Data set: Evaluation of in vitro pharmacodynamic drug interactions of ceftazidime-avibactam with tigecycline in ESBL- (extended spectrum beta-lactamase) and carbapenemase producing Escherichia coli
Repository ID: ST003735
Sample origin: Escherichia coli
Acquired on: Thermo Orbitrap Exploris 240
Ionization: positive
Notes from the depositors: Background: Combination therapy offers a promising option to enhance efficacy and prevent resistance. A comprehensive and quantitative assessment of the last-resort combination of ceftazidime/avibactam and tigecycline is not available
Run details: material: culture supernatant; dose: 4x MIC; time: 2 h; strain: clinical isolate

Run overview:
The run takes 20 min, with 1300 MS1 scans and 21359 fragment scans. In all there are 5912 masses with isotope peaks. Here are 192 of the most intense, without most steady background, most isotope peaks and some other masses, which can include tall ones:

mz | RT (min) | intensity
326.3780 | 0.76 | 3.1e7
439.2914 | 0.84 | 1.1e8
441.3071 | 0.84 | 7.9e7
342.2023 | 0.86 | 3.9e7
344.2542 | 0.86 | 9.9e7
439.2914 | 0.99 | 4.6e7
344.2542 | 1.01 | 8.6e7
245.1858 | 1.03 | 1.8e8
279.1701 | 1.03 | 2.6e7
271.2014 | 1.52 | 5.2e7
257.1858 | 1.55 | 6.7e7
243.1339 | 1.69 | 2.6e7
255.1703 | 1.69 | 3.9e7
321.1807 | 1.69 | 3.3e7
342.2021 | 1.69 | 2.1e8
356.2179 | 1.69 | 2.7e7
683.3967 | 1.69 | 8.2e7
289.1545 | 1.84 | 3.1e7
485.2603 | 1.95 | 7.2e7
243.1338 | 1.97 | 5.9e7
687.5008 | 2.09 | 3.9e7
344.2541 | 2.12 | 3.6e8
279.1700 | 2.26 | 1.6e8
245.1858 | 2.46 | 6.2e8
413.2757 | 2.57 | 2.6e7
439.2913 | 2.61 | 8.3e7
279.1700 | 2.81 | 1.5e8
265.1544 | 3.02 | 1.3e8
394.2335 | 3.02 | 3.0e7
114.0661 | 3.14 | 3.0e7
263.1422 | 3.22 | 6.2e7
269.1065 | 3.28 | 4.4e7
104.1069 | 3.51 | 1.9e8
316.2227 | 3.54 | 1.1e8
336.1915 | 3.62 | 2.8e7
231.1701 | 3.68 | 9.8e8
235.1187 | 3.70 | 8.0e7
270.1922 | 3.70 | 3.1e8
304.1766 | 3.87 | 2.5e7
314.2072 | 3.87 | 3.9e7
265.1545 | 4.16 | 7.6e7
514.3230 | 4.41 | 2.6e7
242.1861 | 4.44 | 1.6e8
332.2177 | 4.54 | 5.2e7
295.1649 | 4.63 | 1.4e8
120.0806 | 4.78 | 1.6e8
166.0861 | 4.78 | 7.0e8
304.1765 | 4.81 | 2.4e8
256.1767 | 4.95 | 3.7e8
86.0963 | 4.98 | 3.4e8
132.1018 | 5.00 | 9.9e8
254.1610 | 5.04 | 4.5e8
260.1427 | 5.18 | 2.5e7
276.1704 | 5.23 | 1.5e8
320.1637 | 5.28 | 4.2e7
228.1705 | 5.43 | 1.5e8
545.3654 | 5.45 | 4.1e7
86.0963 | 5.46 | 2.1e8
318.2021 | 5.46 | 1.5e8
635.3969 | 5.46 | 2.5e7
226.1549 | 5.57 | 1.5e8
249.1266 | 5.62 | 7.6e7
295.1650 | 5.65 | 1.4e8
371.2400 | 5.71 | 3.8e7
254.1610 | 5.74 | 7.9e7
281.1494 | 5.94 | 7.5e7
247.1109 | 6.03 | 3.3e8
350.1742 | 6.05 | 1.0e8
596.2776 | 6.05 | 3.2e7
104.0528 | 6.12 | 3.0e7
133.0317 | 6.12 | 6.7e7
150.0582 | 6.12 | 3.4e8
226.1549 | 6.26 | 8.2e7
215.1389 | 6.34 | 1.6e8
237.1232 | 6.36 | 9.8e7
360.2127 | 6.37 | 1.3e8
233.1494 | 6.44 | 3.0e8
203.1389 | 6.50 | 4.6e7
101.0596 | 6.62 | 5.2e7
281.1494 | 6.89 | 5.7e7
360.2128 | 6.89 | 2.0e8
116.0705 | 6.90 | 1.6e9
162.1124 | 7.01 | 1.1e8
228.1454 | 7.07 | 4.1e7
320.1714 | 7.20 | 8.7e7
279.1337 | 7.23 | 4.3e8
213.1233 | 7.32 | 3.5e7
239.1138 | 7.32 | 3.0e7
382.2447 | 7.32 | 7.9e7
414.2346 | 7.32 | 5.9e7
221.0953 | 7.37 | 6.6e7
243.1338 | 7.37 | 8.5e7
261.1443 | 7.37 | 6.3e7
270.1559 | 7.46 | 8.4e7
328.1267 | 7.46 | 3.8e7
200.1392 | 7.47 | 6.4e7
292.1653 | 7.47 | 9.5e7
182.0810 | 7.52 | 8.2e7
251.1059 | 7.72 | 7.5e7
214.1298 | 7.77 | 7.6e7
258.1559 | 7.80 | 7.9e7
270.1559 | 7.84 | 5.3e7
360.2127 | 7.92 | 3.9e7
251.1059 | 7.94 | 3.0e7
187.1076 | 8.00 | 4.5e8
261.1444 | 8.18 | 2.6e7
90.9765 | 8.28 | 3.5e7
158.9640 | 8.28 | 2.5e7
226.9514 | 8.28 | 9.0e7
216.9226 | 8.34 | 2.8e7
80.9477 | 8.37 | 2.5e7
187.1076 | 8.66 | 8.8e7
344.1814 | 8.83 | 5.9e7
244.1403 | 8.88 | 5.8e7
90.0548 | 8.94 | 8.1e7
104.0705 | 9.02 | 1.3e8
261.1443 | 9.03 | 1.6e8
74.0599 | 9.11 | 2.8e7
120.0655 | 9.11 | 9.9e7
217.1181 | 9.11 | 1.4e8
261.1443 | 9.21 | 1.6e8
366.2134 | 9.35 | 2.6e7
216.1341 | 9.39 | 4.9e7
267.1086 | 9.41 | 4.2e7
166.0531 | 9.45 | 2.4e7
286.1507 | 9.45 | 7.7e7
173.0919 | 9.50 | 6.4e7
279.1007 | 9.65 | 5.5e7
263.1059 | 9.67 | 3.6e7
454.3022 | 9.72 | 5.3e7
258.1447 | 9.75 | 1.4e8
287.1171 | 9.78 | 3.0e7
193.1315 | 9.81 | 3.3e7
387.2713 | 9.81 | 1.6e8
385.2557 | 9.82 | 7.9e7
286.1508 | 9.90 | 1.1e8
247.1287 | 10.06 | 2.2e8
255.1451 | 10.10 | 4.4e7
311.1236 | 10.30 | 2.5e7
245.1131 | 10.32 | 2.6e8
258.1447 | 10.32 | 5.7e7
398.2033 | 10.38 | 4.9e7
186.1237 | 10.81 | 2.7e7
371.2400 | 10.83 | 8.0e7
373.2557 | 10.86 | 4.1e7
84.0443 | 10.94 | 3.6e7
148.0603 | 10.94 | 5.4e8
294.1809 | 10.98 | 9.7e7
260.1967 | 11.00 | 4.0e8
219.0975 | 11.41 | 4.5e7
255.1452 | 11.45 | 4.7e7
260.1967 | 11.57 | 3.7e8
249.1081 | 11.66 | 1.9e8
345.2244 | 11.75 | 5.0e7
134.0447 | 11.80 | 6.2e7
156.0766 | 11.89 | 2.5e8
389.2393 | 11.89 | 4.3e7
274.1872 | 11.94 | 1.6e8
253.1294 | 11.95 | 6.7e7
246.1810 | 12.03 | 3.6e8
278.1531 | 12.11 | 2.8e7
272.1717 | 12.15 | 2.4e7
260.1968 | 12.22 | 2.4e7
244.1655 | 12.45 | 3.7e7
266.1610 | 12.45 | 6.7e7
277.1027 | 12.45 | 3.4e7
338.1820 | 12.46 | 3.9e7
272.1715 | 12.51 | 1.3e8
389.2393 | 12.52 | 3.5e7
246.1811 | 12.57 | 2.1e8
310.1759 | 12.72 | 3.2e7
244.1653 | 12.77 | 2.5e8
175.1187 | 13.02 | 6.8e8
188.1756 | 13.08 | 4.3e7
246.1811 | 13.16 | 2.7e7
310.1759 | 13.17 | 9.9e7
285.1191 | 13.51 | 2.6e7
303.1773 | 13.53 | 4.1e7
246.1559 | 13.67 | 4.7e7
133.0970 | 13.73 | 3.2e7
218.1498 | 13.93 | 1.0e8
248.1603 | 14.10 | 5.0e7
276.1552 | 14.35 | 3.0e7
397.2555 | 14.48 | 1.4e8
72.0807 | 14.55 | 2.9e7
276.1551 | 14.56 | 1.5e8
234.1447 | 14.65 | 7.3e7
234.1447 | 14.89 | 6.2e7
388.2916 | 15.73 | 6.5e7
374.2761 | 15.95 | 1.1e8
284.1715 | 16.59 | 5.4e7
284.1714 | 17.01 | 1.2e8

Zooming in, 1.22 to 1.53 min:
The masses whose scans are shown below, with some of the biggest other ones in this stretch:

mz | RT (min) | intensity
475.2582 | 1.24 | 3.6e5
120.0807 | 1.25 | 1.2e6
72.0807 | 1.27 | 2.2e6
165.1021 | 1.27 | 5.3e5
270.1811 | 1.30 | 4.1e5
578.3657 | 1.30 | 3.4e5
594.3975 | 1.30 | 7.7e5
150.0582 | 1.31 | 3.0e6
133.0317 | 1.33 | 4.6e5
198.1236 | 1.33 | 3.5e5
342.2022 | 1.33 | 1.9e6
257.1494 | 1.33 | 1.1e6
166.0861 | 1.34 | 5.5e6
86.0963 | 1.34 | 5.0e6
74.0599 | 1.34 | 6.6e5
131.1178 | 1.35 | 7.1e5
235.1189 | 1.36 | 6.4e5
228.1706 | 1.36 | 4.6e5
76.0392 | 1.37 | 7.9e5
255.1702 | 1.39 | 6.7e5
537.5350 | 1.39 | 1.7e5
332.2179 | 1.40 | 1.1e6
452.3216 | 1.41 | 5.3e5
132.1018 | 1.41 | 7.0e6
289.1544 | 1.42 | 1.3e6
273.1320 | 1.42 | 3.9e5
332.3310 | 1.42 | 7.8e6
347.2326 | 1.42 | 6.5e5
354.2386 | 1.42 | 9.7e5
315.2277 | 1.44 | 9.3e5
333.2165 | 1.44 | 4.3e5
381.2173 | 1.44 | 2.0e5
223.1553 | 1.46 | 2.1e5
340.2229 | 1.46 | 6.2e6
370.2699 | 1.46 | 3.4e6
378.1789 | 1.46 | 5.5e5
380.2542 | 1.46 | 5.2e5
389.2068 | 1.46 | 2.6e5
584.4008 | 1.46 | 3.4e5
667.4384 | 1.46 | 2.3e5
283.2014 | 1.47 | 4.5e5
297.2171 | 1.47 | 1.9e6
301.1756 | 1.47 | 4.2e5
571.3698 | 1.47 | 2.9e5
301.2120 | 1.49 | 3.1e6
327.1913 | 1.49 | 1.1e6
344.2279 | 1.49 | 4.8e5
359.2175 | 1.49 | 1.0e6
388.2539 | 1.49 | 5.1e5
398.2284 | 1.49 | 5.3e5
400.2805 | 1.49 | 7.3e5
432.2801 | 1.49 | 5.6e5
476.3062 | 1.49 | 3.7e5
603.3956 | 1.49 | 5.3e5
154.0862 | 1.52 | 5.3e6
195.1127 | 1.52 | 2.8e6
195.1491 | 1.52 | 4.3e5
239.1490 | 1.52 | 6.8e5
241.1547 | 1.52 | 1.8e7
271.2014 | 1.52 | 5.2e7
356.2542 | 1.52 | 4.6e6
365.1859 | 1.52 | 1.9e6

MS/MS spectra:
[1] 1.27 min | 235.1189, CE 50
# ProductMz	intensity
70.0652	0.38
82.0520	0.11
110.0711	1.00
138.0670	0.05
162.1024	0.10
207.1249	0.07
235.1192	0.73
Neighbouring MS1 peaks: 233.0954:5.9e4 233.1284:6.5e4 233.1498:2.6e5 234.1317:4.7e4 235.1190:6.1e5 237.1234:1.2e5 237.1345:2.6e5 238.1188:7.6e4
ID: C11H14N4O2, seen as [M+H]+. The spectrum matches Cyclo(his-pro), O=C1NC(Cc2cnc[nH]2)C(=O)N2CCCC12 (MSI level 2). Class: Organic acids and derivatives > Carboxylic acids and derivatives.
Peak formulas, by exact mass: m/z 235.1192 C11H15N4O2+ precursor; m/z 207.1249 C10H15N4O+ (loss of CO); m/z 162.1024 C9H12N3+ (loss of C2H3NO2); m/z 138.0670 C6H8N3O+ (loss of C5H7NO); m/z 110.0711 C5H8N3+; m/z 70.0652 C4H8N+

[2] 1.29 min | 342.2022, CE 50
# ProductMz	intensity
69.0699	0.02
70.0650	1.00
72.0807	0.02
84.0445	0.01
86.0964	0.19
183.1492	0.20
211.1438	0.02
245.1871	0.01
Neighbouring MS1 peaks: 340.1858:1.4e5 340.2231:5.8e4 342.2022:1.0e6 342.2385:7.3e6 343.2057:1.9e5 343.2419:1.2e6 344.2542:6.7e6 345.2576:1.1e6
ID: Ion C16H28N3O5+, likely [M+H]+ of C16H27N3O5; structure open.
Peak formulas, by exact mass: m/z 183.1492 C10H19N2O+; m/z 86.0964 C5H12N+; m/z 70.0650 C4H8N+

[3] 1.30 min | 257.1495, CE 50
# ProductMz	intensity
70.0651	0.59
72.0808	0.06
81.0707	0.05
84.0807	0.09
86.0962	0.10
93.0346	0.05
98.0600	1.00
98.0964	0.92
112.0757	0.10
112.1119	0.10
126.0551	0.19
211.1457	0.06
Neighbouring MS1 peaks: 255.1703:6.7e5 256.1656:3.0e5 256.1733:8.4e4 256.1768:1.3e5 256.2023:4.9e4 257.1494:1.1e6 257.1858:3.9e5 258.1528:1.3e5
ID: Composition C12H21N2O4+; not identified further. Class: Carboxylic acids and derivatives.
Chance of each structure for C12H20N2O4 [M+H]+: CCC(C)C(NC(=O)C1CCCN1C=O)C(=O)O (in silico): 0.06; CC(C)CC(NC(=O)C1CCCN1C=O)C(=O)O (in silico): 0.04; other: 0.90
Peak formulas, by exact mass: m/z 126.0551 C6H8NO2+; m/z 112.1119 C7H14N+; m/z 112.0757 C6H10NO+; m/z 98.0964 C6H12N+; m/z 98.0600 C5H8NO+; m/z 86.0962 C5H12N+; m/z 84.0807 C5H10N+; m/z 81.0707 C6H9+; m/z 72.0808 C4H10N+; m/z 70.0651 C4H8N+

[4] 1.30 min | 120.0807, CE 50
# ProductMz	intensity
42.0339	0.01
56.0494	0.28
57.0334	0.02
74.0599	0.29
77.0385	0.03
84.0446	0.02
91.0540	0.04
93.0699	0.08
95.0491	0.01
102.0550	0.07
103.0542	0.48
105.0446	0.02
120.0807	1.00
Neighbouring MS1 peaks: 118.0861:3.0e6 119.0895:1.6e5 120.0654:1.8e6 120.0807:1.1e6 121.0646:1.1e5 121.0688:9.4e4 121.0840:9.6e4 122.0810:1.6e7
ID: Composition C8H10N+; not identified further. Possibly formed in the source.
Peak formulas, by exact mass: m/z 120.0807 C8H10N+ precursor; m/z 103.0542 C8H7+ (loss of NH3); m/z 93.0699 C7H9+ (loss of HCN); m/z 91.0540 C7H7+ (loss of CH3N); m/z 77.0385 C6H5+ (loss of C2H5N); m/z 56.0494 C3H6N+ (loss of C5H4)

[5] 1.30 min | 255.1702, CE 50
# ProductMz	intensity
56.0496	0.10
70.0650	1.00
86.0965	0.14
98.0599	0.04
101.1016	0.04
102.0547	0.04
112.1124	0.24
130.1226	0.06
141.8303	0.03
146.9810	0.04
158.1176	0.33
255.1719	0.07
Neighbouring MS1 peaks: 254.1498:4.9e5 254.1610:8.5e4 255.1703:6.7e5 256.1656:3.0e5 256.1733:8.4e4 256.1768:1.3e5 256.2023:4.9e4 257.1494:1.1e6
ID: Ion C13H23N2O3+, likely [M+H]+ of C13H22N2O3; structure open. Class: Carboxylic acids and derivatives.
Peak formulas, by exact mass: m/z 255.1719 C13H23N2O3+ precursor; m/z 158.1176 C8H16NO2+ (loss of C5H7NO); m/z 130.1226 C7H16NO+; m/z 112.1124 C7H14N+; m/z 102.0547 C4H8NO2+; m/z 98.0599 C5H8NO+; m/z 86.0965 C5H12N+; m/z 70.0650 C4H8N+; m/z 56.0496 C3H6N+

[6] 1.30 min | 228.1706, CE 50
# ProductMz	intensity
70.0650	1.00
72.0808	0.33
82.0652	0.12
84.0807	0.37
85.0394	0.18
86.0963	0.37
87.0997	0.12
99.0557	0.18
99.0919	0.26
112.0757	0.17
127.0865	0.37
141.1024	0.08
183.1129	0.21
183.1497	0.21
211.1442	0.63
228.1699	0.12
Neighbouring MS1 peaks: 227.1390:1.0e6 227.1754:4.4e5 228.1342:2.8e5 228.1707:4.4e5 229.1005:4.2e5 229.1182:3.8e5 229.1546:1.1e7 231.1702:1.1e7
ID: Composition C11H22N3O2+; not identified further.
Chance of each structure for C11H21N3O2 [M+H]+: CC(C)CC1NC(=O)C(CCCN)NC1=O (in silico): 0.07; 3-(4-aminobutyl)-6-propan-2-ylpiperazine-2,5-dione, CC(C)C1NC(=O)C(CCCCN)NC1=O (in silico): 0.04; other: 0.89
Peak formulas, by exact mass: m/z 228.1699 C11H22N3O2+ precursor; m/z 211.1442 C11H19N2O2+ (loss of NH3); m/z 183.1497 C10H19N2O+ (loss of CH3NO); m/z 183.1129 C9H15N2O2+ (loss of C2H7N); m/z 141.1024 C7H13N2O+ (loss of C4H9NO); m/z 127.0865 C6H11N2O+; m/z 112.0757 C6H10NO+; m/z 99.0919 C5H11N2+; m/z 99.0557 C4H7N2O+; m/z 86.0963 C5H12N+; m/z 85.0394 C3H5N2O+; m/z 84.0807 C5H10N+; m/z 82.0652 C5H8N+; m/z 72.0808 C4H10N+; m/z 70.0650 C4H8N+

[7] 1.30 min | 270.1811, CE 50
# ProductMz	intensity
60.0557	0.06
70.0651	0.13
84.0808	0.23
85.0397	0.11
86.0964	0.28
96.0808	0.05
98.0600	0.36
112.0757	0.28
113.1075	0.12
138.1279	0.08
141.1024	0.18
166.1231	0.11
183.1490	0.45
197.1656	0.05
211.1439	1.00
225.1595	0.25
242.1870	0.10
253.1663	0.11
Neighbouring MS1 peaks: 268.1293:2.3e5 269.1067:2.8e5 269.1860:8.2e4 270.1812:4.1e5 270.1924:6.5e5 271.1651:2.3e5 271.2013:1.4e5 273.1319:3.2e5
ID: Ion C13H24N3O3+, likely [M+H]+ of C13H23N3O3; structure open. Class: Carboxylic acids and derivatives. The spectrum may be mixed.
Peak formulas, by exact mass: m/z 242.1870 C12H24N3O2+ (loss of CO); m/z 225.1595 C12H21N2O2+ (loss of CH3NO); m/z 211.1439 C11H19N2O2+ (loss of C2H5NO); m/z 197.1656 C11H21N2O+ (loss of C2H3NO2); m/z 183.1490 C10H19N2O+ (loss of C3H5NO2); m/z 166.1231 C10H16NO+; m/z 141.1024 C7H13N2O+; m/z 138.1279 C9H16N+; m/z 113.1075 C6H13N2+; m/z 112.0757 C6H10NO+; m/z 98.0600 C5H8NO+; m/z 96.0808 C6H10N+; m/z 86.0964 C5H12N+; m/z 85.0397 C3H5N2O+; m/z 84.0808 C5H10N+; m/z 70.0651 C4H8N+

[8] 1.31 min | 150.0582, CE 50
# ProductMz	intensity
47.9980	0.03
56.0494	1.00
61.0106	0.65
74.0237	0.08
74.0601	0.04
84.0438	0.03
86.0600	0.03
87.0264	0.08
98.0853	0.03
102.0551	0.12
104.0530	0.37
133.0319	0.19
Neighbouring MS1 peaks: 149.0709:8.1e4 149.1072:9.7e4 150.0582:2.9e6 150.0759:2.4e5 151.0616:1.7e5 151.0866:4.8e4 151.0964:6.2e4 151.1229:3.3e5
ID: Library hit: Methionine; C5H11NO2S; [M+H]+; CSCCC(N)C(=O)O. Compound class: Carboxylic acids and derivatives.
Peak formulas, by exact mass: m/z 133.0319 C5H9O2S+ (loss of NH3); m/z 104.0530 C4H10NS+ (loss of CH2O2); m/z 102.0551 C4H8NO2+ (loss of CH4S); m/z 87.0264 C4H7S+ (loss of CH5NO2); m/z 84.0438 C4H6NO+; m/z 74.0601 C3H8NO+ (loss of C2H4OS); m/z 74.0237 C2H4NO2+ (loss of C3H8S); m/z 61.0106 C2H5S+ (loss of C3H7NO2); m/z 56.0494 C3H6N+ (loss of C2H6O2S)

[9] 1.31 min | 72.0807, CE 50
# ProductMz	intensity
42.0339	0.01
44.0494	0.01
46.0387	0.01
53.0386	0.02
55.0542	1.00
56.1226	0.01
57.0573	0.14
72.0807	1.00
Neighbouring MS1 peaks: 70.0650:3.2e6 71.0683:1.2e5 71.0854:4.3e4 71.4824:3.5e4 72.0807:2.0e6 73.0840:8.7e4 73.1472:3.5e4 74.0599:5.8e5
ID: Composition C4H10N+; not identified further. Possibly formed in the source.
Peak formulas, by exact mass: m/z 72.0807 C4H10N+ precursor; m/z 55.0542 C4H7+ (loss of NH3)

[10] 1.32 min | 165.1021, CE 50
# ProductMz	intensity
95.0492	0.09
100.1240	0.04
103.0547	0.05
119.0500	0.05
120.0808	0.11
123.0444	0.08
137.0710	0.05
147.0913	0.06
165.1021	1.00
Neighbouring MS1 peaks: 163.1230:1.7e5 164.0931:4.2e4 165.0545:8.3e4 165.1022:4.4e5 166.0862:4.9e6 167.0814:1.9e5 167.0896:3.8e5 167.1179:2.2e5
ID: Ion C9H13N2O+, likely [M+H]+ of C9H12N2O; structure open.
Chance of each structure for C9H12N2O [M+H]+: NC(=O)C(N)Cc1ccccc1: 0.40; other: 0.60
Peak formulas, by exact mass: m/z 165.1021 C9H13N2O+ precursor; m/z 147.0913 C9H11N2+ (loss of H2O); m/z 137.0710 C7H9N2O+ (loss of C2H4); m/z 120.0808 C8H10N+ (loss of CH3NO); m/z 119.0500 C8H7O+ (loss of CH6N2); m/z 103.0547 C8H7+ (loss of CH6N2O); m/z 95.0492 C6H7O+ (loss of C3H6N2)

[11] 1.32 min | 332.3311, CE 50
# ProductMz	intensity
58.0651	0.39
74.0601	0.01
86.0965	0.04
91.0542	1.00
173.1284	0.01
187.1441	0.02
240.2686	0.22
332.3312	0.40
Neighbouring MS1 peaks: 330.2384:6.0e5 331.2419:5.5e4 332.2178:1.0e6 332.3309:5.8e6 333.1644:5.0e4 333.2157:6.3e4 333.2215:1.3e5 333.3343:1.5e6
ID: Composition C23H42N+; not identified further. Class: Benzene and substituted derivatives.
Peak formulas, by exact mass: m/z 332.3312 C23H42N+ precursor; m/z 240.2686 C16H34N+ (loss of C7H8); m/z 91.0542 C7H7+; m/z 58.0651 C3H8N+

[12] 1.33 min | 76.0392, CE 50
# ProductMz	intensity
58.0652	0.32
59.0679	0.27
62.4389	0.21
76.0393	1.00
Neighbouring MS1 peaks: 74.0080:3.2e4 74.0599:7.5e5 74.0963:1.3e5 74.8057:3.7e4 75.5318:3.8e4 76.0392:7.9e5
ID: Tentative composition C2H6NO2+.

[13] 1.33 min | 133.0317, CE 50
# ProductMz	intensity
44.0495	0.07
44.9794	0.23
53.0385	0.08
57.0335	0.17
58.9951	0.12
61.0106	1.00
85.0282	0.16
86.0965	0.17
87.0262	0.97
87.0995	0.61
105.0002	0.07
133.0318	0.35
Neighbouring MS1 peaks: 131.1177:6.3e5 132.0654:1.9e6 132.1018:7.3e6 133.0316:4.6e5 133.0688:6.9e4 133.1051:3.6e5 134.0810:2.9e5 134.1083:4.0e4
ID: Mass differences fit CH2O2 to 87.0262, CH4S to 85.0282. Low-mass fragments fit 85.0282 C4H5O2+, 57.0335 C3H5O+, 53.0385 C4H5+.

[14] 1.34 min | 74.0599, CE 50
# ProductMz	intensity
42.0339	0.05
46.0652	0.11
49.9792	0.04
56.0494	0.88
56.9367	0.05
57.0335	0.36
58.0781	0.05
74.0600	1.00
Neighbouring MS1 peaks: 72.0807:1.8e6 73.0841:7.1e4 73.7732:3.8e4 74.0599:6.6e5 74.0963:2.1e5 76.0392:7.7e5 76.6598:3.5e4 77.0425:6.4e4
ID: Ion C3H8NO+, likely [M+H]+ of C3H7NO; structure open.
Chance of each structure for C3H7NO [M+H]+: Aminoacetone, CC(=O)CN: 0.39; Propanamide, CCC(N)=O: 0.09; 2-aminoprop-2-en-1-ol, C=C(N)CO: 0.03; other: 0.49
Peak formulas, by exact mass: m/z 74.0600 C3H8NO+ precursor; m/z 57.0335 C3H5O+ (loss of NH3); m/z 56.0494 C3H6N+ (loss of H2O); m/z 46.0652 C2H8N+ (loss of CO); m/z 42.0339 C2H4N+ (loss of CH4O)

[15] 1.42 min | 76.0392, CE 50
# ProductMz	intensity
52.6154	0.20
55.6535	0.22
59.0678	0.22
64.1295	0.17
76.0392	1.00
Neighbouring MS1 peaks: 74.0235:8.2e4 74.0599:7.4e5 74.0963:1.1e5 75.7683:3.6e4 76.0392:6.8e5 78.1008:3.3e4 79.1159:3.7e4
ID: Tentative composition C2H6NO2+. A better scan would help confirm this.

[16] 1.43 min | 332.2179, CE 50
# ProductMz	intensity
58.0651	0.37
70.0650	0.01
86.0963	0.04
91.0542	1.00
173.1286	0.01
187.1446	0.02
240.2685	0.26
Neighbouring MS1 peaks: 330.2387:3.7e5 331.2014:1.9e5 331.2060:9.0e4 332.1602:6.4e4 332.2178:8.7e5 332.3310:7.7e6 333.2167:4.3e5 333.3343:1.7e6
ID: Tentative composition C15H30N3O5+. Another ion of the same compound would help confirm this. The spectrum may be mixed.
Peak formulas, by exact mass: m/z 91.0542 C7H7+; m/z 58.0651 C3H8N+

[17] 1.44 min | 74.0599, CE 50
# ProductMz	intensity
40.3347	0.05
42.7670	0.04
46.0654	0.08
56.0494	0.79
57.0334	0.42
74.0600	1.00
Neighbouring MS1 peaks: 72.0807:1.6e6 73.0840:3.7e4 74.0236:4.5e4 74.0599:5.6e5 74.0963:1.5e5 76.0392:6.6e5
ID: Ion C3H8NO+, likely [M+H]+ of C3H7NO; structure open.
Chance of each structure for C3H7NO [M+H]+: Aminoacetone, CC(=O)CN: 0.39; Propanamide, CCC(N)=O: 0.09; 2-aminoprop-2-en-1-ol, C=C(N)CO: 0.03; other: 0.49
Peak formulas, by exact mass: m/z 74.0600 C3H8NO+ precursor; m/z 57.0334 C3H5O+ (loss of NH3); m/z 56.0494 C3H6N+ (loss of H2O); m/z 46.0654 C2H8N+ (loss of CO)

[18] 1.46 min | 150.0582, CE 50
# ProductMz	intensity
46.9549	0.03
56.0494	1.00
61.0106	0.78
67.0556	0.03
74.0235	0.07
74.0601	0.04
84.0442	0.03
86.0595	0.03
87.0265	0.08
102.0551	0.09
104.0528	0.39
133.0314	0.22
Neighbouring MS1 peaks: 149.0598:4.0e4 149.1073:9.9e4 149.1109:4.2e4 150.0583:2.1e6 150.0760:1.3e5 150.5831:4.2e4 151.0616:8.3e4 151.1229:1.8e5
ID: Level 2: Methionine | C5H11NO2S | [M+H]+ | CSCCC(N)C(=O)O Regioisomers cannot be ruled out by MS2. (Organic acids and derivatives > Carboxylic acids and derivatives).
Peak formulas, by exact mass: m/z 133.0314 C5H9O2S+ (loss of NH3); m/z 104.0528 C4H10NS+ (loss of CH2O2); m/z 102.0551 C4H8NO2+ (loss of CH4S); m/z 87.0265 C4H7S+ (loss of CH5NO2); m/z 84.0442 C4H6NO+; m/z 74.0601 C3H8NO+ (loss of C2H4OS); m/z 74.0235 C2H4NO2+ (loss of C3H8S); m/z 61.0106 C2H5S+ (loss of C3H7NO2); m/z 56.0494 C3H6N+ (loss of C2H6O2S)

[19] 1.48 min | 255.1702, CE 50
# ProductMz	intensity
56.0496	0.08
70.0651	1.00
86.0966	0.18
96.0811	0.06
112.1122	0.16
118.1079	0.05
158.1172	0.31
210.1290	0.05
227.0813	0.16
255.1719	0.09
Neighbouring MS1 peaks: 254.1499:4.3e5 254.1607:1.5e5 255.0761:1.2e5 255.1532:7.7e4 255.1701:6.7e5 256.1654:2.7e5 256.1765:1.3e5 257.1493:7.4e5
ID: Ion C13H23N2O3+, likely [M+H]+ of C13H22N2O3; structure open. Class: Carboxylic acids and derivatives.
Peak formulas, by exact mass: m/z 255.1719 C13H23N2O3+ precursor; m/z 158.1172 C8H16NO2+ (loss of C5H7NO); m/z 112.1122 C7H14N+; m/z 96.0811 C6H10N+; m/z 86.0966 C5H12N+; m/z 70.0651 C4H8N+; m/z 56.0496 C3H6N+

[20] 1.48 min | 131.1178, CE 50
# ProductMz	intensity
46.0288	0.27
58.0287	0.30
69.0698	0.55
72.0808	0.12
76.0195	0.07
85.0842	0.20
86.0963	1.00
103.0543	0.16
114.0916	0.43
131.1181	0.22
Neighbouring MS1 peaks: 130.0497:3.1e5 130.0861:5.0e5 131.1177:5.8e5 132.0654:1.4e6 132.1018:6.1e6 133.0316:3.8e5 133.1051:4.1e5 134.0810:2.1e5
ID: Ion C6H15N2O+, likely [M+H]+ of C6H14N2O; structure open. Class: Carboxylic acids and derivatives.
Chance of each structure for C6H14N2O [M+H]+: N-(5-aminopentyl)formamide, NCCCCCNC=O: 0.45; other: 0.55
Peak formulas, by exact mass: m/z 131.1181 C6H15N2O+ precursor; m/z 114.0916 C6H12NO+ (loss of NH3); m/z 86.0963 C5H12N+ (loss of CH3NO); m/z 72.0808 C4H10N+ (loss of C2H5NO); m/z 69.0698 C5H9+ (loss of CH6N2O); m/z 58.0287 C2H4NO+ (loss of C4H11N); m/z 46.0288 CH4NO+ (loss of C5H11N)

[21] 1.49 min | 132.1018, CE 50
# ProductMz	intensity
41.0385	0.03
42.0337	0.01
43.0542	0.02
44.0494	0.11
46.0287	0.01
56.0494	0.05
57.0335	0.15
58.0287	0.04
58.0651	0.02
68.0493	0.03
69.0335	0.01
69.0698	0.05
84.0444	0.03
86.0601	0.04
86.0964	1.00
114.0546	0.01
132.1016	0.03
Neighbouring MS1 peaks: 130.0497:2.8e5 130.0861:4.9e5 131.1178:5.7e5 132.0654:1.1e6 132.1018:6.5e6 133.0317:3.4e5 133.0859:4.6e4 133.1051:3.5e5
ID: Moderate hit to Leucine, CC(C)CC(N)C(=O)O; C6H13NO2 as [M+H]+. The formula is firmer than the structure. Could also be Norleucine (CCCCC(N)C(=O)O). (Carboxylic acids and derivatives).
Peak formulas, by exact mass: m/z 132.1016 C6H14NO2+ precursor; m/z 86.0964 C5H12N+ (loss of CH2O2); m/z 69.0698 C5H9+ (loss of CH5NO2); m/z 44.0494 C2H6N+ (loss of C4H8O2); m/z 43.0542 C3H7+ (loss of C3H7NO2); m/z 41.0385 C3H5+ (loss of C3H9NO2)

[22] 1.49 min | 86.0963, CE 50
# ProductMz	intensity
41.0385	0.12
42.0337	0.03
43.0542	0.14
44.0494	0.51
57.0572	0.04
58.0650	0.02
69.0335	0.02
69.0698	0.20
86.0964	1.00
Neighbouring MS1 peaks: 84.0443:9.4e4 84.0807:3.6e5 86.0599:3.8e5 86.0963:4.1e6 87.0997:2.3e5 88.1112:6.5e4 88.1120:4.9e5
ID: Composition C5H12N+; not identified further. Possibly formed in the source.
Peak formulas, by exact mass: m/z 86.0964 C5H12N+ precursor; m/z 69.0698 C5H9+ (loss of NH3); m/z 44.0494 C2H6N+ (loss of C3H6); m/z 43.0542 C3H7+ (loss of C2H5N); m/z 42.0337 C2H4N+ (loss of C3H8); m/z 41.0385 C3H5+ (loss of C2H7N)

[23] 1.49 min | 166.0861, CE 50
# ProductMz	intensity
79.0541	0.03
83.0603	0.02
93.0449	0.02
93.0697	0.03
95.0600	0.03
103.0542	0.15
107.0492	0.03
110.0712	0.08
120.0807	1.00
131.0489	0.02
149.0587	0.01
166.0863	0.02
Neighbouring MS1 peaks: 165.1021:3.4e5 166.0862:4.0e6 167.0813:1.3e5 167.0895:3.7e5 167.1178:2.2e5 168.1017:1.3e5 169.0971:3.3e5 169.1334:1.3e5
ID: Composition C9H12NO2+; not identified further. Class: Carboxylic acids and derivatives. Possibly formed in the source.
Peak formulas, by exact mass: m/z 166.0863 C9H12NO2+ precursor; m/z 120.0807 C8H10N+ (loss of CH2O2); m/z 103.0542 C8H7+ (loss of CH5NO2)

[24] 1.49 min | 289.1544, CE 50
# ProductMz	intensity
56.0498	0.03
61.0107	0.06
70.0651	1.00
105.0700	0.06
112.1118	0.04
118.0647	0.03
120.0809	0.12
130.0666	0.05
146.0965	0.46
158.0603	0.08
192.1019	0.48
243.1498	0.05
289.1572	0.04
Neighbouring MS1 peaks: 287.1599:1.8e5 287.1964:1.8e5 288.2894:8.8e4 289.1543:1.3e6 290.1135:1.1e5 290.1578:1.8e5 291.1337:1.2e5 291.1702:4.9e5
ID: Ion C16H21N2O3+, likely [M+H]+ of C16H20N2O3; structure open. Class: Carboxylic acids and derivatives.
Peak formulas, by exact mass: m/z 289.1572 C16H21N2O3+ precursor; m/z 243.1498 C15H19N2O+ (loss of CH2O2); m/z 192.1019 C11H14NO2+ (loss of C5H7NO); m/z 158.0603 C10H8NO+; m/z 146.0965 C10H12N+; m/z 120.0809 C8H10N+; m/z 112.1118 C7H14N+; m/z 105.0700 C8H9+; m/z 70.0651 C4H8N+

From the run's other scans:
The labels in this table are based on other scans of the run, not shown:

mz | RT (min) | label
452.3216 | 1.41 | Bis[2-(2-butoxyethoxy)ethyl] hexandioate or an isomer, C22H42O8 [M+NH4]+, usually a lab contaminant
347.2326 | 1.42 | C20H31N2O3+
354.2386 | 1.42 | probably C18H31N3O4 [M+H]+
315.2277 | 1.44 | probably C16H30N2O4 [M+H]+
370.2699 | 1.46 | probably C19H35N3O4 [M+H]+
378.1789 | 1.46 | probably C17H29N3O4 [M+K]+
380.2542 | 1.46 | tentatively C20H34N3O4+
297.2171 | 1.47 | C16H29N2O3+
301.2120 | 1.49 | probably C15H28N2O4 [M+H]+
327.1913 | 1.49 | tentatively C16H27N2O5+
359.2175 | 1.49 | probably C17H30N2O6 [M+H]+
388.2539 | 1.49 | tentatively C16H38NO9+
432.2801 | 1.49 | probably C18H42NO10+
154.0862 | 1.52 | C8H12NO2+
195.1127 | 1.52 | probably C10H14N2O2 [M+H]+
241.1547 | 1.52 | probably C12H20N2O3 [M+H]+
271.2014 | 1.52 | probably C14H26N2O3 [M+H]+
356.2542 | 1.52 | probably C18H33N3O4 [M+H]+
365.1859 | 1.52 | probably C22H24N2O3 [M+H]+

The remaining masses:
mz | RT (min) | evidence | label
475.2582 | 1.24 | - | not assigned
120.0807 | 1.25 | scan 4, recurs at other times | C8H10N+ (perhaps background, or a peak's tail)
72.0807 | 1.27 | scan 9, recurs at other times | C4H10N+ (perhaps background, or a peak's tail)
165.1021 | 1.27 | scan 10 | probably C9H12N2O [M+H]+
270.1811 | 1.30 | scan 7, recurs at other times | probably C13H23N3O3 [M+H]+ (the spectrum may be mixed) (perhaps background, or a peak's tail)
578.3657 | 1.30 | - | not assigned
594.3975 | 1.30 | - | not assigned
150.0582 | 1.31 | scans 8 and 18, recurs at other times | putatively Methionine, C5H11NO2S [M+H]+ (perhaps background, or a peak's tail)
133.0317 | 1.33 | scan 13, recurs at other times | not assigned (perhaps background, or a peak's tail)
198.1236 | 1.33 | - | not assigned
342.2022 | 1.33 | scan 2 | probably C16H27N3O5 [M+H]+
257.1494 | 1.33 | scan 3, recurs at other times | C12H21N2O4+ (perhaps background, or a peak's tail)
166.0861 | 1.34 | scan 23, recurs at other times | C9H12NO2+ (perhaps background, or a peak's tail)
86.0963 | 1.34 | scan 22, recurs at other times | C5H12N+ (perhaps background, or a peak's tail)
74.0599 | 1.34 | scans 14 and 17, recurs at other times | probably C3H7NO [M+H]+ (perhaps background, or a peak's tail)
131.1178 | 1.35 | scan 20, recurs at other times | probably C6H14N2O [M+H]+ (perhaps background, or a peak's tail)
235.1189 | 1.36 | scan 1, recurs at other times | putatively Cyclo(his-pro), C11H14N4O2 [M+H]+ (perhaps background, or a peak's tail)
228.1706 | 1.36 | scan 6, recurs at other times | C11H22N3O2+ (perhaps background, or a peak's tail)
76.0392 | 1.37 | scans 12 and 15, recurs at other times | tentatively C2H6NO2+ (perhaps background, or a peak's tail)
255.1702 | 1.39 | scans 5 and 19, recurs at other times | probably C13H22N2O3 [M+H]+ (perhaps background, or a peak's tail)
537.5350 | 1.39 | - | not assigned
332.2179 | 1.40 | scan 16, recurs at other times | tentatively C15H30N3O5+ (the spectrum may be mixed) (perhaps background, or a peak's tail)
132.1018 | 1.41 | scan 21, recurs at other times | tentatively Leucine or an isomer, C6H13NO2 [M+H]+ (perhaps background, or a peak's tail)
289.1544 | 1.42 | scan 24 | probably C16H20N2O3 [M+H]+
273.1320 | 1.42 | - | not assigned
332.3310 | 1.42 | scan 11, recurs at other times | C23H42N+ (perhaps background, or a peak's tail)
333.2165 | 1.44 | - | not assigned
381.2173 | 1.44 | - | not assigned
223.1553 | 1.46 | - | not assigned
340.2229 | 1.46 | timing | probably [M+H]+ of the molecule that gives 378.1789 (C17H29N3O4)
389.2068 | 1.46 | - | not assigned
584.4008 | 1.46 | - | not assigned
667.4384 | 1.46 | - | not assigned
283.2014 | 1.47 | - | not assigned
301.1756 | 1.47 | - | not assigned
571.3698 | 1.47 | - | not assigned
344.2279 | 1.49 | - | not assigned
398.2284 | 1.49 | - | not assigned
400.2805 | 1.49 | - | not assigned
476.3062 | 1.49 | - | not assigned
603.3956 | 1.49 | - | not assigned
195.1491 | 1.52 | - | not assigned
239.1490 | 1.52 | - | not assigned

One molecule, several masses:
- At 1.46 min, 2 masses probably come from one molecule, C17H29N3O4: 378.1789 [M+K]+ and 340.2229 [M+H]+.